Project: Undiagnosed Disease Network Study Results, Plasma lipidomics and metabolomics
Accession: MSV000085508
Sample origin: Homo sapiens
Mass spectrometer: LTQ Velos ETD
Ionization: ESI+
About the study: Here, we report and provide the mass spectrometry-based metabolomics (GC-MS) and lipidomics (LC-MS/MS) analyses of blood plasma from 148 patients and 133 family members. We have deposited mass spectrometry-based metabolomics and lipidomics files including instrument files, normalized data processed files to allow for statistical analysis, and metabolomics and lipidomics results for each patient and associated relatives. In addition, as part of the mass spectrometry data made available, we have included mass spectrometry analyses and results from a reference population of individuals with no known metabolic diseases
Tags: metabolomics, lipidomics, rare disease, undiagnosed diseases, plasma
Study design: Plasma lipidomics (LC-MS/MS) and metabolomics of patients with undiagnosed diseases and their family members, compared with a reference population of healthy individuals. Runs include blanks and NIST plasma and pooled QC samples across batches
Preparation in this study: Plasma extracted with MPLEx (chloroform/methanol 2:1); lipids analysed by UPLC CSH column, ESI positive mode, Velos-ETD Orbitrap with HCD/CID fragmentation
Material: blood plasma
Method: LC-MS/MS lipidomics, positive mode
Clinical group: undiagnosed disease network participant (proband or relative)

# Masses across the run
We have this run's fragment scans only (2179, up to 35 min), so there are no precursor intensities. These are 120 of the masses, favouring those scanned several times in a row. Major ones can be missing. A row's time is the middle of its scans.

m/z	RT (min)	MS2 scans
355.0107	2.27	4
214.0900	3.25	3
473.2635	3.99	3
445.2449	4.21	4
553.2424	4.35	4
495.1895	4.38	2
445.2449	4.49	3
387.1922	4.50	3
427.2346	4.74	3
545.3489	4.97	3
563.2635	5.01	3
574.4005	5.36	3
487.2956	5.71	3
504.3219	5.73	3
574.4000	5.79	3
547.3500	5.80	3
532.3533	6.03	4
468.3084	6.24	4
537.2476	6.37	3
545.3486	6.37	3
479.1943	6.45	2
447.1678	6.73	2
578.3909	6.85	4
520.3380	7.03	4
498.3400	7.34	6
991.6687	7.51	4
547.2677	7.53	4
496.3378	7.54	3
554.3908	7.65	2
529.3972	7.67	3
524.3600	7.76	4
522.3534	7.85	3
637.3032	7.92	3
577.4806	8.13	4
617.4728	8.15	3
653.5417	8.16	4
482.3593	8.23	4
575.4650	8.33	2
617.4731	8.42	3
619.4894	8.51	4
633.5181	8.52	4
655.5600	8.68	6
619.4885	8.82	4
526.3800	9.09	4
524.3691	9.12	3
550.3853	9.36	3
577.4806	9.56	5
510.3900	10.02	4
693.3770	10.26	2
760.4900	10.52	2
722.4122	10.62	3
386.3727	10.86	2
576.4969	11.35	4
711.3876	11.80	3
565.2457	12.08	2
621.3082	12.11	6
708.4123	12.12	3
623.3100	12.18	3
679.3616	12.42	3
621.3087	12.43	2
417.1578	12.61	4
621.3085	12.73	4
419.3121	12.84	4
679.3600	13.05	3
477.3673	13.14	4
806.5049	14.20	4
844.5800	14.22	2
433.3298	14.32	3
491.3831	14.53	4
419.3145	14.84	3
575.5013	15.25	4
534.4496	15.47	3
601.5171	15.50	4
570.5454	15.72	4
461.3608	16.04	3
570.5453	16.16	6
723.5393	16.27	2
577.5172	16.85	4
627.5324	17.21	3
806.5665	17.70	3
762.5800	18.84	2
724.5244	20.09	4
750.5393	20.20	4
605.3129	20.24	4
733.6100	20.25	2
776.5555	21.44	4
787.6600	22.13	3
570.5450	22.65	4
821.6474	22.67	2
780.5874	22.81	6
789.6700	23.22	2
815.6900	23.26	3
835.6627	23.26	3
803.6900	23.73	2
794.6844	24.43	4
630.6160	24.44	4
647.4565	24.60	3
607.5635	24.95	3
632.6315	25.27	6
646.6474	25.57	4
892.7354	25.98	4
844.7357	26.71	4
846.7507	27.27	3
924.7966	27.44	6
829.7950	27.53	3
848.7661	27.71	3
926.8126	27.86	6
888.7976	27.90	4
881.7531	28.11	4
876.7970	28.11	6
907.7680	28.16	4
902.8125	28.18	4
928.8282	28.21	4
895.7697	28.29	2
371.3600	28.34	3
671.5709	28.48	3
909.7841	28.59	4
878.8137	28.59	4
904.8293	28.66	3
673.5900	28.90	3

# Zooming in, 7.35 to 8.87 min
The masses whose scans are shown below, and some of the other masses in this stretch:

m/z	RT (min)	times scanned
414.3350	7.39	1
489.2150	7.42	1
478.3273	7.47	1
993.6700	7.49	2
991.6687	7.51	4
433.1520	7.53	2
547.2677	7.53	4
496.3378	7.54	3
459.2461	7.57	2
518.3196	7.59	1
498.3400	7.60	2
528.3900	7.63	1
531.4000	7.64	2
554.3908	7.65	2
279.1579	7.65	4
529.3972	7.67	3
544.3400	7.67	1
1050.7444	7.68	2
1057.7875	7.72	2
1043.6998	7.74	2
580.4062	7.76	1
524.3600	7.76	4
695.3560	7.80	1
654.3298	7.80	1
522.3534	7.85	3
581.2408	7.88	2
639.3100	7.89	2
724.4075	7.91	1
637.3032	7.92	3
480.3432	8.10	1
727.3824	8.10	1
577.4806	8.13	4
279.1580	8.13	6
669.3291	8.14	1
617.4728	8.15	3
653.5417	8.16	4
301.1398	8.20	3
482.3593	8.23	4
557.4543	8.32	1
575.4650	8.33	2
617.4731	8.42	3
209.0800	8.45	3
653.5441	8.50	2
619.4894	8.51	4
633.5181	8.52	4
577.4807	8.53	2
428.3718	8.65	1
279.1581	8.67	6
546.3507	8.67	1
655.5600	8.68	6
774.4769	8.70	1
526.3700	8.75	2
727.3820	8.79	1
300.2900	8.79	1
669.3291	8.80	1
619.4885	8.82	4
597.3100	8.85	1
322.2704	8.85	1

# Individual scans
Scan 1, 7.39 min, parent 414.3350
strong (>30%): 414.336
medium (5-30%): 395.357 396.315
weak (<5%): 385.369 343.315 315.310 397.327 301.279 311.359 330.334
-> Best ion formula, uncertain: C27H44NO2+.

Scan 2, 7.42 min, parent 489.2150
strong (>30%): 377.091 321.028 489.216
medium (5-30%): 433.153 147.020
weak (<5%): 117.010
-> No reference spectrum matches. Candidate ion formulas, none certain: C23H39O7P2+, score 0.32. Neutral losses: C4H8 to 433.153.

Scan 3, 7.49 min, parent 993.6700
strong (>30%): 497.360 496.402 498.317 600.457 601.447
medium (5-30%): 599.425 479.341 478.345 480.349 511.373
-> Best ion formula, uncertain: C48H101N2O14P2+. What was isolated is the M+2 isotope of that ion.

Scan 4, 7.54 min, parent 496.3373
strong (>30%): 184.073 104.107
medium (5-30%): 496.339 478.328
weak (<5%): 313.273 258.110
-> Fragments are those of a lysophosphatidylcholine. Mass fits LPC 16:0, C24H50NO7P, as [M+H]+.
Annotated peaks: 496.339 = C24H51NO7P+ precursor; 478.328 = C24H49NO6P+ loss of H2O; 184.073 = C5H15NO4P+; 104.107 = C5H14NO+

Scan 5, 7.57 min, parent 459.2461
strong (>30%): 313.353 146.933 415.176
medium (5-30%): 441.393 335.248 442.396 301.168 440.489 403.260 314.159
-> Best ion formula, uncertain: C21H41NaO7P+. A better scan would help confirm this.

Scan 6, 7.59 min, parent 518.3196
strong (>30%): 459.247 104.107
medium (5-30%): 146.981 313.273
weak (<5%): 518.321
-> Elutes with scan 4, and together they fit one molecule, C24H50NO7P, as [M+H]+ there and [M+Na]+ here. Probably LPC 16:0, C24H50NO7P, as [M+Na]+.
Annotated peaks: 518.321 = C24H50NNaO7P+ precursor; 459.247 = C21H41NaO7P+ loss of C3H9N; 313.273 = C19H37O3+; 146.981 = C2H5NaO4P+; 104.107 = C5H14NO+

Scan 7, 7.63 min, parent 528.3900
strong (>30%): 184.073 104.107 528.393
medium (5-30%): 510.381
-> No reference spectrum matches. Candidate ion formulas, none certain: C28H55N3O4P+, score 0.14. Neutral losses: H2O to 510.381. Small ions: 104.107 C5H14NO+.

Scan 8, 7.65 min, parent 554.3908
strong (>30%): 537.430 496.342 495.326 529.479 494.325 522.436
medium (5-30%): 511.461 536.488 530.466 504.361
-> Best ion formula, uncertain: C26H57N3O7P+. A better scan would help confirm this. Much of the strong signal is not assigned to this ion.

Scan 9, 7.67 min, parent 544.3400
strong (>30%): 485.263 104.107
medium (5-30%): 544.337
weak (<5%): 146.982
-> Probably LPC 20:4, C28H50NO7P, as [M+H]+.
Annotated peaks: 544.337 = C28H51NO7P+ precursor; 485.263 = C25H42O7P+ loss of C3H9N; 104.107 = C5H14NO+

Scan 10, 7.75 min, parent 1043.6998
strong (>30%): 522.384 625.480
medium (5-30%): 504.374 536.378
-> The ion is C52H105N2O14P2+. A better scan would help confirm this. Much of the strong signal is not assigned to this ion.

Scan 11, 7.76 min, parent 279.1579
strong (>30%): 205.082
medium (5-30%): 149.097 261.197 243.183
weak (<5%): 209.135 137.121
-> Best ion formula, uncertain: C16H23O4+. Much of the strong signal is not assigned to this ion.

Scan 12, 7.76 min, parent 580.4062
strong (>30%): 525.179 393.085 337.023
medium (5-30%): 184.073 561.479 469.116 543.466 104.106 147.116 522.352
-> Best ion formula, uncertain: C28H59N3O7P+. A better scan would help confirm this. Much of the strong signal is not assigned to this ion.

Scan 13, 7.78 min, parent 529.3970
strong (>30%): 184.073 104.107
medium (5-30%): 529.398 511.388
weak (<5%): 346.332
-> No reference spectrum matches. Candidate ion formulas, none certain: C32H53N2O4+, score 0.76; C25H58N2O7P+, score 0.21. The first would be C32H52N2O4 as [M+H]+. Assuming C32H53N2O4+: peaks explained: 511.388 C32H51N2O3+, 104.107 C5H14NO+. Neutral losses: H2O to 511.388.

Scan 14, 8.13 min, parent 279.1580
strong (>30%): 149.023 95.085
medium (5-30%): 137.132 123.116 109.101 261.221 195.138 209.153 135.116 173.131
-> Ion C16H23O4+, likely [M+H]+ of C16H22O4; structure open. Class: Benzene and substituted derivatives.
Annotated peaks: 209.153 = C13H21O2+ loss of C3H2O2; 195.138 = C12H19O2+ loss of C4H4O2; 173.131 = C13H17+ loss of C3H6O4; 149.023 = C8H5O3+ loss of C8H18O; 137.132 = C10H17+ loss of C6H6O4; 135.116 = C10H15+ loss of C6H8O4; 123.116 = C9H15+ loss of C7H8O4; 109.101 = C8H13+ loss of C8H10O4; 95.085 = C7H11+ loss of C9H12O4

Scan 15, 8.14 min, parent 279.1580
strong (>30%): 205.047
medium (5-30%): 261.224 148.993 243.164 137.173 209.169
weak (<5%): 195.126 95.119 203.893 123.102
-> The ion is C16H23O4+. A better scan would help confirm this. Much of the strong signal is not assigned to this ion.

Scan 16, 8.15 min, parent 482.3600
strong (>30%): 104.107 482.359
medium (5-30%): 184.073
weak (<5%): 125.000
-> Probably LPC O-16:0, C24H52NO6P, as [M+H]+.
Annotated peaks: 482.359 = C24H53NO6P+ precursor; 184.073 = C5H15NO4P+; 125.000 = C2H6O4P+; 104.107 = C5H14NO+

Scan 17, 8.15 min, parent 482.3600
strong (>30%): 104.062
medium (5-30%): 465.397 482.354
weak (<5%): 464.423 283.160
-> Probably LPC O-16:0, C24H52NO6P, as [M+H]+. A better scan would help confirm this.

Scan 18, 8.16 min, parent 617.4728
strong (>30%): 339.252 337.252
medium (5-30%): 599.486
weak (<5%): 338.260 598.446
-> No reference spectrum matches. Candidate ion formulas, none certain: C38H65O6+, score 0.09.

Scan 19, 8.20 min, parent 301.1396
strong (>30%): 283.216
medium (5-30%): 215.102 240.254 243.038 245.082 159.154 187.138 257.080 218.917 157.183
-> The ion is C16H22NaO4+. This ion alone may not settle the call.

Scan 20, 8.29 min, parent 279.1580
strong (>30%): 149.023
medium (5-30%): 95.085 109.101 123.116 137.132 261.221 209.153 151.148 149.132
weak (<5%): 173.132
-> Ion C16H23O4+, likely [M+H]+ of C16H22O4; structure open.
Annotated peaks: 209.153 = C13H21O2+ loss of C3H2O2; 173.132 = C13H17+ loss of C3H6O4; 151.148 = C11H19+ loss of C5H4O4; 149.132 = C11H17+ loss of C5H6O4; 149.023 = C8H5O3+ loss of C8H18O; 137.132 = C10H17+ loss of C6H6O4; 123.116 = C9H15+ loss of C7H8O4; 109.101 = C8H13+ loss of C8H10O4; 95.085 = C7H11+ loss of C9H12O4

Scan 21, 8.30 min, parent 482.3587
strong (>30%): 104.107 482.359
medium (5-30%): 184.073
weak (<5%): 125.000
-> Probably LPC O-16:0, C24H52NO6P, as [M+H]+.
Annotated peaks: 482.359 = C24H53NO6P+ precursor; 184.073 = C5H15NO4P+; 104.107 = C5H14NO+

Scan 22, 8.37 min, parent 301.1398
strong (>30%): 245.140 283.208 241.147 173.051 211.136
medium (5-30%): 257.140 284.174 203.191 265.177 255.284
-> Best ion formula, uncertain: C16H22NaO4+. This ion alone may not settle the call.

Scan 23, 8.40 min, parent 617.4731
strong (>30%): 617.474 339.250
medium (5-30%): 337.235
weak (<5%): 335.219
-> Best ion formula, uncertain: C36H66NaO6+.
Annotated peaks: 617.474 = C36H66NaO6+ precursor; 339.250 = C18H36NaO4+; 337.235 = C18H34NaO4+

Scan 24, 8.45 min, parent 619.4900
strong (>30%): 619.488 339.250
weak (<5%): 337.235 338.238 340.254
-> Best ion formula, uncertain: C36H68NaO6+.
Annotated peaks: 619.488 = C36H68NaO6+ precursor; 339.250 = C18H36NaO4+

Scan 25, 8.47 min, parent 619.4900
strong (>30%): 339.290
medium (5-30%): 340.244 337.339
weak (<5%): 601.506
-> Best ion formula, uncertain: C36H68NaO6+. A better scan would help confirm this.
Annotated peaks: 339.290 = C21H39O3+

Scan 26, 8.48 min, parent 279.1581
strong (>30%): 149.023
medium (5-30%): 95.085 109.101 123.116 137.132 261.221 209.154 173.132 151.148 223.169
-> Ion C16H23O4+, likely [M+H]+ of C16H22O4; structure open.
Annotated peaks: 223.169 = C14H23O2+ loss of C2O2; 173.132 = C13H17+ loss of C3H6O4; 151.148 = C11H19+ loss of C5H4O4; 149.023 = C8H5O3+ loss of C8H18O; 137.132 = C10H17+ loss of C6H6O4; 123.116 = C9H15+ loss of C7H8O4; 109.101 = C8H13+ loss of C8H10O4; 95.085 = C7H11+ loss of C9H12O4

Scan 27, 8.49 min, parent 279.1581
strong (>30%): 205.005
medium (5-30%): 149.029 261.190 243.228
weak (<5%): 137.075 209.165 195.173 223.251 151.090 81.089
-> The ion is C16H23O4+. A better scan would help confirm this. Much of the strong signal is not assigned to this ion.

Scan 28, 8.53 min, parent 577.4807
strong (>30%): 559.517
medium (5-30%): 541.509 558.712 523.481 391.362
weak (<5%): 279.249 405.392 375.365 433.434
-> The ion is C36H65O5+. A better scan would help confirm this. Much of the strong signal is not assigned to this ion.

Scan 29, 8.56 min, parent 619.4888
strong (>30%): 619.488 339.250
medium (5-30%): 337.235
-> Best ion formula, uncertain: C36H68NaO6+.
Annotated peaks: 619.488 = C36H68NaO6+ precursor; 339.250 = C18H36NaO4+; 337.235 = C18H34NaO4+

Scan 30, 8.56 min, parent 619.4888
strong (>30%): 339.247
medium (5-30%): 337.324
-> Best ion formula, uncertain: C36H68NaO6+. A better scan would help confirm this. Much of the strong signal is not assigned to this ion.

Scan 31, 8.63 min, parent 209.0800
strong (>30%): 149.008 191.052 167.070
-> Ion C11H13O4+, likely [M+H]+ of C11H12O4; structure open. Much of the strong signal is not assigned to this ion.

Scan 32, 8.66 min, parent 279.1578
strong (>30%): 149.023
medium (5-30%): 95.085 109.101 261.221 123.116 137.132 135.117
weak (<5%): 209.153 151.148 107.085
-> Ion C16H23O4+, likely [M+H]+ of C16H22O4; structure open.
Annotated peaks: 209.153 = C13H21O2+ loss of C3H2O2; 149.023 = C8H5O3+ loss of C8H18O; 137.132 = C10H17+ loss of C6H6O4; 135.117 = C10H15+ loss of C6H8O4; 123.116 = C9H15+ loss of C7H8O4; 109.101 = C8H13+ loss of C8H10O4; 95.085 = C7H11+ loss of C9H12O4

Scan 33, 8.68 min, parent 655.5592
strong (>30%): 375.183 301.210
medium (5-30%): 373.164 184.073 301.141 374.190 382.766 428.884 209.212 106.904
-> Best ion formula, uncertain: C38H75N2O6+. A better scan would help confirm this.

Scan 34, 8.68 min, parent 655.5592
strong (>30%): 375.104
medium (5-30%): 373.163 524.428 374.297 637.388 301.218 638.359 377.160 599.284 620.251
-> Best ion formula, uncertain: C38H75N2O6+. A better scan would help confirm this. Much of the strong signal is not assigned to this ion.

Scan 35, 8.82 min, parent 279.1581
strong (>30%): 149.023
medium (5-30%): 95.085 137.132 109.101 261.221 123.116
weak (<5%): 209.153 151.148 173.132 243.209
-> Ion C16H23O4+, likely [M+H]+ of C16H22O4; structure open.
Annotated peaks: 209.153 = C13H21O2+ loss of C3H2O2; 149.023 = C8H5O3+ loss of C8H18O; 137.132 = C10H17+ loss of C6H6O4; 123.116 = C9H15+ loss of C7H8O4; 109.101 = C8H13+ loss of C8H10O4; 95.085 = C7H11+ loss of C9H12O4

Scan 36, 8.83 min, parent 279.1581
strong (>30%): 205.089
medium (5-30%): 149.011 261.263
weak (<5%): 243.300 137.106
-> The ion is C16H23O4+. A better scan would help confirm this. Much of the strong signal is not assigned to this ion.

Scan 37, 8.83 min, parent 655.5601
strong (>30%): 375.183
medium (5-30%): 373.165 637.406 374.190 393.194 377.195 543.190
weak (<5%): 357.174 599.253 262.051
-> Best ion formula, uncertain: C38H75N2O6+. A better scan would help confirm this.

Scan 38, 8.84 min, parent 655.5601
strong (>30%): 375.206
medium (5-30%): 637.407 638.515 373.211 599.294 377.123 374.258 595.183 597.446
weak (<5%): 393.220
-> Best ion formula, uncertain: C38H75N2O6+. A better scan would help confirm this. Much of the strong signal is not assigned to this ion.

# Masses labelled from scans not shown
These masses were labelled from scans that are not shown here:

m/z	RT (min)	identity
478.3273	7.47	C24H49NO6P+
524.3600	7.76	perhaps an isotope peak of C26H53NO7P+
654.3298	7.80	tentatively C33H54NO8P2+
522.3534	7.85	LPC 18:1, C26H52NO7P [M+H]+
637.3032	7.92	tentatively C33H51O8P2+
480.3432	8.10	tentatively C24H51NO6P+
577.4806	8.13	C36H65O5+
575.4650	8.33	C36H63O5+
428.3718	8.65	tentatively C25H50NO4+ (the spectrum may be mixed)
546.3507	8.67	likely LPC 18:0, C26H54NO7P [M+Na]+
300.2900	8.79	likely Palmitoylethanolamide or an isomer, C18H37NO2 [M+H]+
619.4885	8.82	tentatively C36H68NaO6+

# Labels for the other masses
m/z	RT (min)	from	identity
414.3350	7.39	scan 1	tentatively C27H44NO2+
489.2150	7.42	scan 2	unknown
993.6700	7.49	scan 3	perhaps an isotope peak of C48H101N2O14P2+
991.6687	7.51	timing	probably [2M+H]+ of the molecule that gives 496.3378 (LPC 16:0)
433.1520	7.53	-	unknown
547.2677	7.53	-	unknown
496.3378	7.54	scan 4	LPC 16:0, C24H50NO7P [M+H]+
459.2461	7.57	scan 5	tentatively C21H41NaO7P+
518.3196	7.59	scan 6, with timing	probably [M+Na]+ of the molecule that gives 496.3378 (LPC 16:0)
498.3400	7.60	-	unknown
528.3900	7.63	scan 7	unknown
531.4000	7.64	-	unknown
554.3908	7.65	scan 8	tentatively C26H57N3O7P+ (the spectrum may be mixed)
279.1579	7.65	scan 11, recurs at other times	tentatively C16H23O4+ (the spectrum may be mixed) (perhaps background, or a peak's tail)
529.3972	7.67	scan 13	unknown
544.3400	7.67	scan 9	likely LPC 20:4, C28H50NO7P [M+H]+
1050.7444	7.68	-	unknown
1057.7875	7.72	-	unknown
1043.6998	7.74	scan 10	probably C52H105N2O14P2+ (the spectrum may be mixed)
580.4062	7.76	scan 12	tentatively C28H59N3O7P+ (the spectrum may be mixed)
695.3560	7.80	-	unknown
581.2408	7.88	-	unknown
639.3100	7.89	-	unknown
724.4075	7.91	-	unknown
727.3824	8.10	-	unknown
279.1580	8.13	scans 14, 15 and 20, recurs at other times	probably C16H22O4 [M+H]+ (perhaps background, or a peak's tail)
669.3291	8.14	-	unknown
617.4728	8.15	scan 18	unknown
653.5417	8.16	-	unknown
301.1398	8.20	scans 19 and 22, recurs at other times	probably C16H22NaO4+ (perhaps background, or a peak's tail)
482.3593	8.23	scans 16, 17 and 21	likely LPC O-16:0, C24H52NO6P [M+H]+
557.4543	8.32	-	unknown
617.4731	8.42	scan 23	tentatively C36H66NaO6+
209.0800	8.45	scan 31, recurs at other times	probably C11H12O4 [M+H]+ (the spectrum may be mixed) (perhaps background, or a peak's tail)
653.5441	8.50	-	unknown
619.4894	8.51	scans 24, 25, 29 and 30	tentatively C36H68NaO6+
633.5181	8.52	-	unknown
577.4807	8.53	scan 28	probably C36H65O5+ (the spectrum may be mixed)
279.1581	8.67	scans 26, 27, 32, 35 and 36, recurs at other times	probably C16H22O4 [M+H]+ (perhaps background, or a peak's tail)
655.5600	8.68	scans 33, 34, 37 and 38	tentatively C38H75N2O6+
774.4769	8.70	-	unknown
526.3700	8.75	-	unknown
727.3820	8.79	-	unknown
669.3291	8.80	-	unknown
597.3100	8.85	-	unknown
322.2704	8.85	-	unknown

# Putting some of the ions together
- At 7.54 min, 3 masses probably come from one molecule, LPC 16:0 (C24H50NO7P): 496.3378 [M+H]+, 518.3196 [M+Na]+ and 991.6687 [2M+H]+.